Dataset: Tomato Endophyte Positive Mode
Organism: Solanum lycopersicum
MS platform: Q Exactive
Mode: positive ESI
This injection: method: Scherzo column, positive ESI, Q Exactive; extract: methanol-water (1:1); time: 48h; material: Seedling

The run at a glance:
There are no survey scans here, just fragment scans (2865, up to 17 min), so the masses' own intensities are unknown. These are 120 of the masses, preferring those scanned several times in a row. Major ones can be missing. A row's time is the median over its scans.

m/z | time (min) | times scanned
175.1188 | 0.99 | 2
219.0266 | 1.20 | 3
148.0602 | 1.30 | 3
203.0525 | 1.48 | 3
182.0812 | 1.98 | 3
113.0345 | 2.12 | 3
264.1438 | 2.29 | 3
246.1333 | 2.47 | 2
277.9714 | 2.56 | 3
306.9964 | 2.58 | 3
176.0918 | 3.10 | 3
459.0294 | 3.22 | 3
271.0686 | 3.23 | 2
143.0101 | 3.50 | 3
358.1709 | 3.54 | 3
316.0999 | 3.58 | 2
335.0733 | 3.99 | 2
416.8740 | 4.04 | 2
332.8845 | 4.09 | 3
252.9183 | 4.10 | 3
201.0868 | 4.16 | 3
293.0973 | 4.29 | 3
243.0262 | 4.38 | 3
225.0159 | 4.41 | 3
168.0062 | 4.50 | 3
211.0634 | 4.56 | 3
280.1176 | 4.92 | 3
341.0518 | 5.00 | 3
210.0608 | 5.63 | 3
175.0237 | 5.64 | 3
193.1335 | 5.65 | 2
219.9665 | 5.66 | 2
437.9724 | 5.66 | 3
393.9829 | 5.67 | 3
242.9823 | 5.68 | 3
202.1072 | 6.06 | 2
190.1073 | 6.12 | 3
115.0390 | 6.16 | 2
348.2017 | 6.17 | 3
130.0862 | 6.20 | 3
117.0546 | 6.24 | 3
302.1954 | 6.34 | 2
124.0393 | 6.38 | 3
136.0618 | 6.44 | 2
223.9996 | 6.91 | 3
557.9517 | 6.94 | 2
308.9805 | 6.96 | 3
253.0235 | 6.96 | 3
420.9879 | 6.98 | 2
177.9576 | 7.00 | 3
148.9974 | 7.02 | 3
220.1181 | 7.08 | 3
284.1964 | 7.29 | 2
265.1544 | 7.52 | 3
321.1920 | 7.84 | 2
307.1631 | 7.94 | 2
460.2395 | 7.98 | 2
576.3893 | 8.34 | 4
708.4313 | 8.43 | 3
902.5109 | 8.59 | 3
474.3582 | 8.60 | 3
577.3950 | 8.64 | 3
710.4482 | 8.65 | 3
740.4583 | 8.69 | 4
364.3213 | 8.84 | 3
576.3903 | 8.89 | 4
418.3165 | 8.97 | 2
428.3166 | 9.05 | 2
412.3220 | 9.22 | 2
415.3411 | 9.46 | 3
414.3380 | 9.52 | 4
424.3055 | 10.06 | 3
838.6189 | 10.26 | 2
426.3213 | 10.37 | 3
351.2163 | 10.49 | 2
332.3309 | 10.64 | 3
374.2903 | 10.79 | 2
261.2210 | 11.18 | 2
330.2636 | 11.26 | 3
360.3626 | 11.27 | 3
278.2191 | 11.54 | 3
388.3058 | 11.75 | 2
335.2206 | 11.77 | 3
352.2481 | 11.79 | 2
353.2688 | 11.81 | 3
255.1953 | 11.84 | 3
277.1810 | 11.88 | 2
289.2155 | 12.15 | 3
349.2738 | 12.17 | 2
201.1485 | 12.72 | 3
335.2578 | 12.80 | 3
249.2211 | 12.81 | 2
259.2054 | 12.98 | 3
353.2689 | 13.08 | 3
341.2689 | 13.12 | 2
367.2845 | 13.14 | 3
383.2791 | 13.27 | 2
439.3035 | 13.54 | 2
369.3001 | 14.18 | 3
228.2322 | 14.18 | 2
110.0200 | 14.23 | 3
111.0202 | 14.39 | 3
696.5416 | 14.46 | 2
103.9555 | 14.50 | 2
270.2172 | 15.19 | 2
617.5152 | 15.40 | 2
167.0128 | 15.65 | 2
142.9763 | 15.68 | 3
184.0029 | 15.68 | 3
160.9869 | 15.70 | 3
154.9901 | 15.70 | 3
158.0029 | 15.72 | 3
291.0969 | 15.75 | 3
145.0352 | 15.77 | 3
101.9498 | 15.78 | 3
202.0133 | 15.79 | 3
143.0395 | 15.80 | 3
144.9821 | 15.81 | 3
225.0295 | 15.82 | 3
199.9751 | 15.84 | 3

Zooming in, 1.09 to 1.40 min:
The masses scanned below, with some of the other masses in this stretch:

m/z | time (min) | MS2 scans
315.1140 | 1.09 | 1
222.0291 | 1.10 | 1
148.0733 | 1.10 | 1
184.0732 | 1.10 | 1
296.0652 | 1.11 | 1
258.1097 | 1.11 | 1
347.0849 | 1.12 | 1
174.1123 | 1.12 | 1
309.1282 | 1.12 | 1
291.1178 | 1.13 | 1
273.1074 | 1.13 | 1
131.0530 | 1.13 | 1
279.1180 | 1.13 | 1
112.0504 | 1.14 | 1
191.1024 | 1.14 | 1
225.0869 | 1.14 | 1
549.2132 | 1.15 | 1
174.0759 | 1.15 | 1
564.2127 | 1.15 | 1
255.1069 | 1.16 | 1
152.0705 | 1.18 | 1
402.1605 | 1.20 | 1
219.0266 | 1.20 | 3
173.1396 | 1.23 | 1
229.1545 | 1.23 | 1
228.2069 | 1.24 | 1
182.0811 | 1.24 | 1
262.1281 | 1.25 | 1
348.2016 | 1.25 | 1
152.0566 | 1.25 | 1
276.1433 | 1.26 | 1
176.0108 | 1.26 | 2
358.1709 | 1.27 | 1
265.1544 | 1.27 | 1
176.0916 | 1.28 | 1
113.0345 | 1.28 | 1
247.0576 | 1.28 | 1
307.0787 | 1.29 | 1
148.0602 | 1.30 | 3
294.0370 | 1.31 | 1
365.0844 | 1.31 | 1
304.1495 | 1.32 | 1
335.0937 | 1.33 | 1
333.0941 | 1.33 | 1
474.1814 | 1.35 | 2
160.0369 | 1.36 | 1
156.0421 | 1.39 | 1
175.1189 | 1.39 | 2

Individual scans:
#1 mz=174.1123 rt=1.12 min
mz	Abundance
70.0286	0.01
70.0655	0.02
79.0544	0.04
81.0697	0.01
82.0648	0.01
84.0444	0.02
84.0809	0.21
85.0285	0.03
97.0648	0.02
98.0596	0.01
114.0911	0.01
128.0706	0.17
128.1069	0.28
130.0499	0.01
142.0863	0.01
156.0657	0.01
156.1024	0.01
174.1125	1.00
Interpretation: Level 3: related to the [M+H]+ ion of a known compound, CC(O)CNC(C)C(=O)O, with +C2H2 (+26.0157 Da). So [M+H]+ of C8H15NO3. Treat the relationship as a lead only.

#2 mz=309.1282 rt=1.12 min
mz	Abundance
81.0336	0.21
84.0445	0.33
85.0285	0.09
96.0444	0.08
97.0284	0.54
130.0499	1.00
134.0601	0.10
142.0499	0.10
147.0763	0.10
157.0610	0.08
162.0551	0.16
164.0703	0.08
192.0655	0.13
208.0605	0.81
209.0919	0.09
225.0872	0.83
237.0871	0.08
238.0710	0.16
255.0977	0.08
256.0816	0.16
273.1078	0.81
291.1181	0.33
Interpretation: Likely formula C11H20N2O8 ([M+H]+, ion C11H21N2O8+).
Structure candidates for C11H20N2O8 [M+H]+, most likely first:
- NC(=O)CCC(NCC(=O)C(O)C(O)C(O)CO)C(=O)O, p=0.45
- NC(=O)CCC(NC(C=O)C(O)C(O)C(O)CO)C(=O)O (in silico), p=0.03
- something else, p=0.52

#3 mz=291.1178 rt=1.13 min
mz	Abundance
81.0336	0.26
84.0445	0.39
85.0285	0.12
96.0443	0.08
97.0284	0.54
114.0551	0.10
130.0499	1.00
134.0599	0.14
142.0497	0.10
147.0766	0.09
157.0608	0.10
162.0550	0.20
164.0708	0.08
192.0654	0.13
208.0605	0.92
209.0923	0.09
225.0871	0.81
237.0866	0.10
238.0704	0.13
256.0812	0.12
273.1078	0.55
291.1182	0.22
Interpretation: Appears at about the same time as scan 2, and the two masses fit one molecule, C11H20N2O8, as [M+H]+ there and [M+H-H2O]+ here. The ion is then C11H19N2O7+.
Structure candidates, most likely first:
- Chrysopine, NC(=O)CCC1NCC2(OCC(O)C(O)C2O)OC1=O as [M+H]+, p=0.25
- NC(=O)CCC(NCC(=O)C(O)C(O)C(O)CO)C(=O)O as [M+H-H2O]+, p=0.21
- something else, p=0.54

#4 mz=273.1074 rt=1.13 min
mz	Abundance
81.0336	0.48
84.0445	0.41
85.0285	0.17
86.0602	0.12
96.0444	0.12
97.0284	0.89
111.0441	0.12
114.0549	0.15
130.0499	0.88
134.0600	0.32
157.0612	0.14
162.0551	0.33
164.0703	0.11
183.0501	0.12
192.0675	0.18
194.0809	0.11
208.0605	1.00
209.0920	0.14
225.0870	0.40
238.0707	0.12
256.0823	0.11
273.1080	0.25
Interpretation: Comes out with scan 2, and together they fit one molecule, C11H20N2O8, as [M+H]+ there and [M+H-2H2O]+ here. The ion is then C11H17N2O6+.

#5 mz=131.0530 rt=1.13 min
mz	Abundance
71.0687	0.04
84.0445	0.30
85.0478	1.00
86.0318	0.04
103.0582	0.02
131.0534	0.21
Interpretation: Losses from the precursor: CH2O2 to 85.0478. Ion formula C5H8NO3+; adduct and structure open. What was isolated is the M+1 isotope of that ion.

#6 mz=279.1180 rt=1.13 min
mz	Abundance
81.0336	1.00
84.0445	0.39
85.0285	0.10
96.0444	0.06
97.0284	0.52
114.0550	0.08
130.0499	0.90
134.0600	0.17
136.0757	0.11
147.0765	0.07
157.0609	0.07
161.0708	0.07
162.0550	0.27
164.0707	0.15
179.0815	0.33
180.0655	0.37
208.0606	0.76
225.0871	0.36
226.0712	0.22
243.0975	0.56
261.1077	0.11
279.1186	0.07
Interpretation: Assigned product ions: 243.0975 C10H15N2O5+, 208.0606 C10H10NO4+, 130.0499 C5H8NO3+, 81.0336 C5H5O+. Likely formula C10H18N2O7 ([M+H]+, ion C10H19N2O7+).

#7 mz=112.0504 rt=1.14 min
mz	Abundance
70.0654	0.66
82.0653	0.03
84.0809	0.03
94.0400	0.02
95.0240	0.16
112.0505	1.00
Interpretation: Losses from the precursor: NH3 to 95.0240. Likely formula C4H5N3O ([M+H]+, ion C4H6N3O+).

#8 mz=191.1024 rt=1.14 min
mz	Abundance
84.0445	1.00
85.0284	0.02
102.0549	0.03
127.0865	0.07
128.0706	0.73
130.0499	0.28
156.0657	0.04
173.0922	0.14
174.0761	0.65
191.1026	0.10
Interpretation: Fragments: 128.0706 C6H10NO2+, 84.0445 C4H6NO+. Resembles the [M+H]+ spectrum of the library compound (CC(NC(CCC(N)=O)C(=O)O)C(=O)O, m/z 219.0975); the precursor differs by -CO. So [M+H]+ of C7H14N2O4. Treat the relationship as a lead only.

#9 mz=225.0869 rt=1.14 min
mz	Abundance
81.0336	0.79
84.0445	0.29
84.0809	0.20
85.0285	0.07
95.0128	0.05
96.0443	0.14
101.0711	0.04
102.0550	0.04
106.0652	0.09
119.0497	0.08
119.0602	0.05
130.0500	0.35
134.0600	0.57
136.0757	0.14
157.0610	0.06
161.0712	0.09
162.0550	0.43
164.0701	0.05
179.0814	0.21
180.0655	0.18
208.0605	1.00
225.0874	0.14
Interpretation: Assigned ions: 208.0605 C10H10NO4+, 162.0550 C9H8NO2+, 134.0600 C8H8NO+, 130.0500 C5H8NO3+, 84.0445 C4H6NO+, 81.0336 C5H5O+. Ion formula C10H13N2O4+; adduct and structure open. Class: Carboxylic acids and derivatives.

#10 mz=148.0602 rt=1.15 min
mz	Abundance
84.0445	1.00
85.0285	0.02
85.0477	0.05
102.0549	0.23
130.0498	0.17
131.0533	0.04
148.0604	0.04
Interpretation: Assigned ions: 130.0498 C5H8NO3+, 102.0549 C4H8NO2+, 84.0445 C4H6NO+. [M+H]+, C5H9NO4, NC(CCC(=O)O)C(=O)O, glutamic acid [level 2]

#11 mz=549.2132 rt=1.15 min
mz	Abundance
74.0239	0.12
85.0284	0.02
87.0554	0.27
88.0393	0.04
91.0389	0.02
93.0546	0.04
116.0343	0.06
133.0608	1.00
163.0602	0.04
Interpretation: Fragments with one fitting formula: 116.0343 C4H6NO3+, 87.0554 C3H7N2O+, 74.0239 C2H4NO2+. Formula candidates: C19H37N2O16+, score 0.31.

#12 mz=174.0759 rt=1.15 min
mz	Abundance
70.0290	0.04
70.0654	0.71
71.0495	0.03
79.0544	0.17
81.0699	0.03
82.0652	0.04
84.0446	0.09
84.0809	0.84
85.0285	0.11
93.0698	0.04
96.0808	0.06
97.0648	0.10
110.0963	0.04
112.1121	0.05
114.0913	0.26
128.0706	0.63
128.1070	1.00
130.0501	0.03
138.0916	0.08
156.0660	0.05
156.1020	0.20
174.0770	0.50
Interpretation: Elutes with scan 8, and the two masses fit one molecule, C7H14N2O4, as [M+H]+ there and [M+H-NH3]+ here. That would make the ion C7H12NO4+.

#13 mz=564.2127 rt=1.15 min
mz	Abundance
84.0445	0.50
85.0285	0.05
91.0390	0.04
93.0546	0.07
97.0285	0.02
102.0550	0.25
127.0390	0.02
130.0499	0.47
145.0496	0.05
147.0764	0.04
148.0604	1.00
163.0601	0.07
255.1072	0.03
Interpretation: Fragments with one fitting formula: 130.0499 C5H8NO3+, 102.0550 C4H8NO2+, 93.0546 C3H9O3+, 84.0445 C4H6NO+. Possible markers: 84.0445 (glutamate or glutamine fragment).

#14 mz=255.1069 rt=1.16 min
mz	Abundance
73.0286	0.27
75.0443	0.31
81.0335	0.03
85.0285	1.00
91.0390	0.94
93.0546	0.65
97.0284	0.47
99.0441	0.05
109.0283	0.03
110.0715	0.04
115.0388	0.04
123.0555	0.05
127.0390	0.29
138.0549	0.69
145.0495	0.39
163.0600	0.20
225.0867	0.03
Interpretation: Losses from the precursor: C6H10O5 to 93.0546, C6H12O6 to 75.0443. Fragments: 91.0390 C3H7O3+, 85.0285 C4H5O2+. [M+H]+ of C9H18O8; a weak lead is OCC(O)COC1OC(CO)C(O)C(O)C1O or something close to it.

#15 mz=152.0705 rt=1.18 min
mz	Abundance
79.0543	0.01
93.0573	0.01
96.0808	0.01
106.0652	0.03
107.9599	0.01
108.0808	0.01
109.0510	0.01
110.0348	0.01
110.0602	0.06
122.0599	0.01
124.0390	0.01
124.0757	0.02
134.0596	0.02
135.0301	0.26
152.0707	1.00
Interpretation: Losses from the precursor: C2H2O to 110.0602, CH2O2 to 106.0652. Fragments: 134.0596 C8H8NO+, 124.0757 C7H10NO+, 122.0599 C7H8NO+, 110.0602 C6H8NO+, 106.0652 C7H8N+, 96.0808 C6H10N+. Ion formula C8H10NO2+; adduct and structure open.

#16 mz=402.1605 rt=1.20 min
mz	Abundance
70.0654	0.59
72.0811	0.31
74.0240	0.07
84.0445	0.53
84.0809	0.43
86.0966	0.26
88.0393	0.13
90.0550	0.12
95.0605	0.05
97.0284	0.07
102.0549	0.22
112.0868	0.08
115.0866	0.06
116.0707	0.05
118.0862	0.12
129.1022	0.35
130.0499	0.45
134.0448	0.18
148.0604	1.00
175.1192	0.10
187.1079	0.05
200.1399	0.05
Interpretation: Fragments with one fitting formula: 130.0499 C5H8NO3+, 129.1022 C6H13N2O+, 84.0809 C5H10N+, 84.0445 C4H6NO+, 70.0654 C4H8N+. Possible markers: 84.0809 (lysine or pipecolate immonium), 84.0445 (glutamate or glutamine fragment), 70.0654 (proline immonium).

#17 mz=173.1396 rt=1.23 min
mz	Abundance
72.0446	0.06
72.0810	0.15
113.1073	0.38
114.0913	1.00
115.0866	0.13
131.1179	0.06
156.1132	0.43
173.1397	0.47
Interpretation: Losses: H3N (ammonia) to 156.1132. Level 2: Acetylagmatine | C7H16N4O | [M+H]+ | CC(=O)NCCCCN=C(N)N

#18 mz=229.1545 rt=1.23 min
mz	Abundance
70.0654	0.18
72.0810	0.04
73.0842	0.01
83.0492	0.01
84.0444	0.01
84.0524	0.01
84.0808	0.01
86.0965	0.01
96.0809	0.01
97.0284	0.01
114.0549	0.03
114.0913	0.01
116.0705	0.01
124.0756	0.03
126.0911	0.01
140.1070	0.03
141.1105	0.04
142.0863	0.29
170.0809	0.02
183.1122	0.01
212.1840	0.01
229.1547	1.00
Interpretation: Assigned ions: 142.0863 C7H12NO2+, 72.0810 C4H10N+, 70.0654 C4H8N+. Likely Tmap, CC(C(=O)N1CCCC1C(=O)[O-])[N+](C)(C)C (C11H21N2O3, [M]+). Class: Carboxylic acids and derivatives.
Structure candidates for C11H20N2O3 [M]+, most likely first:
- Tmap, CC(C(=O)N1CCCC1C(=O)[O-])[N+](C)(C)C, p=0.71
- something else, p=0.29

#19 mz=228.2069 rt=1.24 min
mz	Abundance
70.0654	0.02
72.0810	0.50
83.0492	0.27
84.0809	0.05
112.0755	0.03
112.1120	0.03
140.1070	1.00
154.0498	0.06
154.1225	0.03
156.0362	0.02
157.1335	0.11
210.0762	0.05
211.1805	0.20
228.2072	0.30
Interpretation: Assigned product ions: 140.1070 C8H14NO+, 72.0810 C4H10N+. Level 3: related to the [M+H]+ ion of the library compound, CCCC(=O)NCCCCNCCCN, with +C (+12.0000 Da). So [M+H]+ of C12H25N3O. The scaffold is a hypothesis.

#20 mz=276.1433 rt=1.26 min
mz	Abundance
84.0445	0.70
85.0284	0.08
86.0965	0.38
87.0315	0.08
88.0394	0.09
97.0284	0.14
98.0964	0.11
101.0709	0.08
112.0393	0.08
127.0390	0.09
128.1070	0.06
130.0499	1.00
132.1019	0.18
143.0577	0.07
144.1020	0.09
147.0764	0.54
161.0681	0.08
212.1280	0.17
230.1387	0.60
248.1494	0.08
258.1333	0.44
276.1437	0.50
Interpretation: Losses from the precursor: H2O to 258.1333, CH2O2 to 230.1387, CH2O2 + H2O to 212.1280. Assigned ions: 258.1333 C12H20NO5+, 230.1387 C11H20NO4+, 130.0499 C5H8NO3+, 84.0445 C4H6NO+. Likely formula C12H21NO6 ([M+H]+, ion C12H22NO6+).

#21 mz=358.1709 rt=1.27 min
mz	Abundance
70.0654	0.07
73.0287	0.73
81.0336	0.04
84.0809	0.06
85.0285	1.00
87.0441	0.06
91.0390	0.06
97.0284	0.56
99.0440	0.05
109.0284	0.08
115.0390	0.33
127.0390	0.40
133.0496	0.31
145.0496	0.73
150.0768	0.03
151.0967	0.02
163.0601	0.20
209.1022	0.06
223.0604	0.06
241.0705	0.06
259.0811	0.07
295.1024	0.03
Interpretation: Peaks explained: 145.0496 C6H9O4+, 97.0284 C5H5O2+, 85.0285 C4H5O2+, 73.0287 C3H5O2+. [M+NH4]+ of C13H24O10; a weak lead is Gaultherioside, CCOC1OC(COC2OCC(O)C(O)C2O)C(O)C(O)C1O or something close to it. Class: Organooxygen compounds.
Structure candidates for C13H24O10 [M+NH4]+, most likely first:
- Gaultherioside, CCOC1OC(COC2OCC(O)C(O)C2O)C(O)C(O)C1O, p=0.34
- CCOC1OCC(O)C(O)C1OC1OC(CO)C(O)C(O)C1O, p=0.04
- something else, p=0.62

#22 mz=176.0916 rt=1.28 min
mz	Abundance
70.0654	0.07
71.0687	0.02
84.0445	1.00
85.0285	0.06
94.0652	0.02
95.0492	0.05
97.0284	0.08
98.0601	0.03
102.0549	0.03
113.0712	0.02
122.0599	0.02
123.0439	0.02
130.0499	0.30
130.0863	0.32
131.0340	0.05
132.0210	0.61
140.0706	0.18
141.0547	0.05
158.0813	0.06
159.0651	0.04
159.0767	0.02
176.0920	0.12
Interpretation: Losses from the precursor: 2 H2O to 140.0706, CH2O2 to 130.0863, C2H6O to 130.0499. Tentatively Poly(gamma-ethyl L-glutamate), CCOC(=O)CCC(N)C(=O)O (C7H13NO4, [M+H]+).
Structure candidates for C7H13NO4 [M+H]+, most likely first:
- Poly(gamma-ethyl L-glutamate), CCOC(=O)CCC(N)C(=O)O, p=0.64
- something else, p=0.36

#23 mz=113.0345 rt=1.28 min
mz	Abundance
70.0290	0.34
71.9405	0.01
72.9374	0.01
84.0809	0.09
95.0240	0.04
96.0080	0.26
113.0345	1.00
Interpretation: Losses from the precursor: NH3 to 96.0080, H2O to 95.0240, HNCO to 70.0290. Assigned ions: 96.0080 C4H2NO2+, 95.0240 C4H3N2O+, 70.0290 C3H4NO+. Likely Uracil, O=c1cc[nH]c(=O)[nH]1 (C4H4N2O2, [M+H]+). Class: Diazines.
Structure candidates for C4H4N2O2 [M+H]+, most likely first:
- Uracil, O=c1cc[nH]c(=O)[nH]1, p=0.78
- something else, p=0.22

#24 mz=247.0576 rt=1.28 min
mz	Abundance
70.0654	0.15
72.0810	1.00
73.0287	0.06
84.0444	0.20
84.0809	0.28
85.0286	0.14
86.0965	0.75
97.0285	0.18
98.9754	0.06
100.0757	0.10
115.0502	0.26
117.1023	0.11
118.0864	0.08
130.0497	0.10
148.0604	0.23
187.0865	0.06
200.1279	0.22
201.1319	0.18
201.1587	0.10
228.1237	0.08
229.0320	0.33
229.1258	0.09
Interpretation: Fragments with one fitting formula: 115.0502 C4H7N2O2+, 86.0965 C5H12N+, 84.0809 C5H10N+, 84.0444 C4H6NO+, 72.0810 C4H10N+. Possible markers: 86.0965 (leucine or isoleucine immonium), 84.0809 (lysine or pipecolate immonium), 84.0444 (glutamate or glutamine fragment).

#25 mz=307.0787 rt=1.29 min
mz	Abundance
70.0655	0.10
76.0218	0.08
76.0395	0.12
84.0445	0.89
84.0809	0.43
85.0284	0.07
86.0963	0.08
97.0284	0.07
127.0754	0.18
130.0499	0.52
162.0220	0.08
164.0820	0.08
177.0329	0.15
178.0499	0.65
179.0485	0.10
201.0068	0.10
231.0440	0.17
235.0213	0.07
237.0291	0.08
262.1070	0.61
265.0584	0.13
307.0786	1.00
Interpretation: Fragments with one fitting formula: 130.0499 C5H8NO3+, 127.0754 C7H11O2+, 84.0809 C5H10N+, 84.0445 C4H6NO+, 76.0395 C2H6NO2+. Possible markers: 84.0809 (lysine or pipecolate immonium), 84.0445 (glutamate or glutamine fragment).

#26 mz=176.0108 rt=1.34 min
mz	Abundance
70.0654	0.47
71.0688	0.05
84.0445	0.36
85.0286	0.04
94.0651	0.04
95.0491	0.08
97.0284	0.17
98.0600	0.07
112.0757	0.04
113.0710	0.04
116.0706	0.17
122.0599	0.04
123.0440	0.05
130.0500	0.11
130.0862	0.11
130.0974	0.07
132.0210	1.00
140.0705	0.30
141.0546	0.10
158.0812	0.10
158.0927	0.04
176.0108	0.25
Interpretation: Losses from the precursor: CO2 to 132.0210. Fragments with one fitting formula: 97.0284 C5H5O2+, 95.0491 C6H7O+, 84.0445 C4H6NO+. Possible markers: 84.0445 (glutamate or glutamine fragment).

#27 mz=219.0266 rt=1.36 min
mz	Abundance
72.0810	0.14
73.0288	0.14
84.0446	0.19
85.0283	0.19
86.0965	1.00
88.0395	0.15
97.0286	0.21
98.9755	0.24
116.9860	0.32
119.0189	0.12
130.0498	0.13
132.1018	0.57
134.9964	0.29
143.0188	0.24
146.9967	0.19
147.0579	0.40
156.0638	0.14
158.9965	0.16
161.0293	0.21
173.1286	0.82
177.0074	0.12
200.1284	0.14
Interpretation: Fragments with one fitting formula: 97.0286 C5H5O2+, 88.0395 C3H6NO2+, 85.0283 C4H5O2+, 84.0446 C4H6NO+, 73.0288 C3H5O2+. Possible markers: 84.0446 (glutamate or glutamine fragment).

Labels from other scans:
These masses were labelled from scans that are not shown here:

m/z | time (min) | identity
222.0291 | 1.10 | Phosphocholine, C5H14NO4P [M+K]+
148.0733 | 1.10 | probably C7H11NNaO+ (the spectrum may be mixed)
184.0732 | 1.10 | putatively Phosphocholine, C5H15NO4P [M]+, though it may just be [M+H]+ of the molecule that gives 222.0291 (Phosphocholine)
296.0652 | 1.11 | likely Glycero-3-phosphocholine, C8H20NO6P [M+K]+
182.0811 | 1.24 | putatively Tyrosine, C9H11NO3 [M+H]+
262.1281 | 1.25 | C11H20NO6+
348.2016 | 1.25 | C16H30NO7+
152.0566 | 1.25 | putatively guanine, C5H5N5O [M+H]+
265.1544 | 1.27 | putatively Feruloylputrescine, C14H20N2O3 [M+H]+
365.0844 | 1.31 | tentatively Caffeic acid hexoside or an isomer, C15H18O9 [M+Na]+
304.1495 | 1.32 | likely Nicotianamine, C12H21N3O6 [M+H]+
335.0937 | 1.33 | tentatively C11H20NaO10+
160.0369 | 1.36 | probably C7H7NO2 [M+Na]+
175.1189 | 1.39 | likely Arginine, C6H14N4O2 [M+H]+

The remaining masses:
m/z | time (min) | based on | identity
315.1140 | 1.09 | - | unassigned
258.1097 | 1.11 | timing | probably [M+H]+ of the molecule that gives 296.0652 (likely Glycero-3-phosphocholine)
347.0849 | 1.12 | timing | probably [M+K]+ of the molecule that gives 309.1282 (C11H20N2O8)
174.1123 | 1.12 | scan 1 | probably C8H15NO3 [M+H]+
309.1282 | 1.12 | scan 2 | probably C11H20N2O8 [M+H]+
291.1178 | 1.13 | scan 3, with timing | probably [M+H-H2O]+ of the molecule that gives 309.1282 (C11H20N2O8)
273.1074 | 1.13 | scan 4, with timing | probably [M+H-2H2O]+ of the molecule that gives 309.1282 (C11H20N2O8)
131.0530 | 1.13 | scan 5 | perhaps an isotope peak of C5H8NO3+
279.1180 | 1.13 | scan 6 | probably C10H18N2O7 [M+H]+
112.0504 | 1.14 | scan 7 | probably C4H5N3O [M+H]+
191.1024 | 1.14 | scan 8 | probably C7H14N2O4 [M+H]+
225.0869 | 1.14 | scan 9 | C10H13N2O4+
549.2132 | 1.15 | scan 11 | unassigned
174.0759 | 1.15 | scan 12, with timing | probably [M+H-NH3]+ of the molecule that gives 191.1024 (C7H14N2O4)
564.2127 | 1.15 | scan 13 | unassigned
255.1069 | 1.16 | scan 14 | tentatively OCC(O)COC1OC(CO)C(O)C(O)C1O or an isomer, C9H18O8 [M+H]+
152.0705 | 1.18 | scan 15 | probably C8H10NO2+
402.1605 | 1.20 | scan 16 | unassigned
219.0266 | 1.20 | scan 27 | unassigned
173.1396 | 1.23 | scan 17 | putatively Acetylagmatine, C7H16N4O [M+H]+
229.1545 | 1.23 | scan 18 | likely Tmap, C11H21N2O3 [M]+
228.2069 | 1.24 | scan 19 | probably C12H25N3O [M+H]+
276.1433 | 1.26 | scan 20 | probably C12H21NO6 [M+H]+
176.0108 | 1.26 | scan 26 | unassigned
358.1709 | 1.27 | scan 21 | tentatively Gaultherioside or an isomer, C13H24O10 [M+NH4]+
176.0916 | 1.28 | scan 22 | tentatively Poly(gamma-ethyl L-glutamate), C7H13NO4 [M+H]+
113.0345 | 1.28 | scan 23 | likely Uracil, C4H4N2O2 [M+H]+
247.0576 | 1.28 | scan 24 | unassigned
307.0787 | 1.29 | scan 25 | unassigned
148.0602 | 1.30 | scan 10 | putatively glutamic acid, C5H9NO4 [M+H]+
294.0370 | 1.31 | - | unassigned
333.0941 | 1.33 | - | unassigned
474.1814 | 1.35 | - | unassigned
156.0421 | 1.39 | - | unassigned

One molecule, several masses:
- At 1.11 min, 2 masses probably come from one molecule, likely Glycero-3-phosphocholine (C8H20NO6P): 296.0652 [M+K]+ and 258.1097 [M+H]+.
- At 1.12 min, 4 masses probably come from one molecule, C11H20N2O8: 309.1282 [M+H]+, 347.0849 [M+K]+, 291.1178 [M+H-H2O]+ and 273.1074 [M+H-2H2O]+.
- At 1.14 min, 2 masses probably come from one molecule, C7H14N2O4: 191.1024 [M+H]+ and 174.0759 [M+H-NH3]+.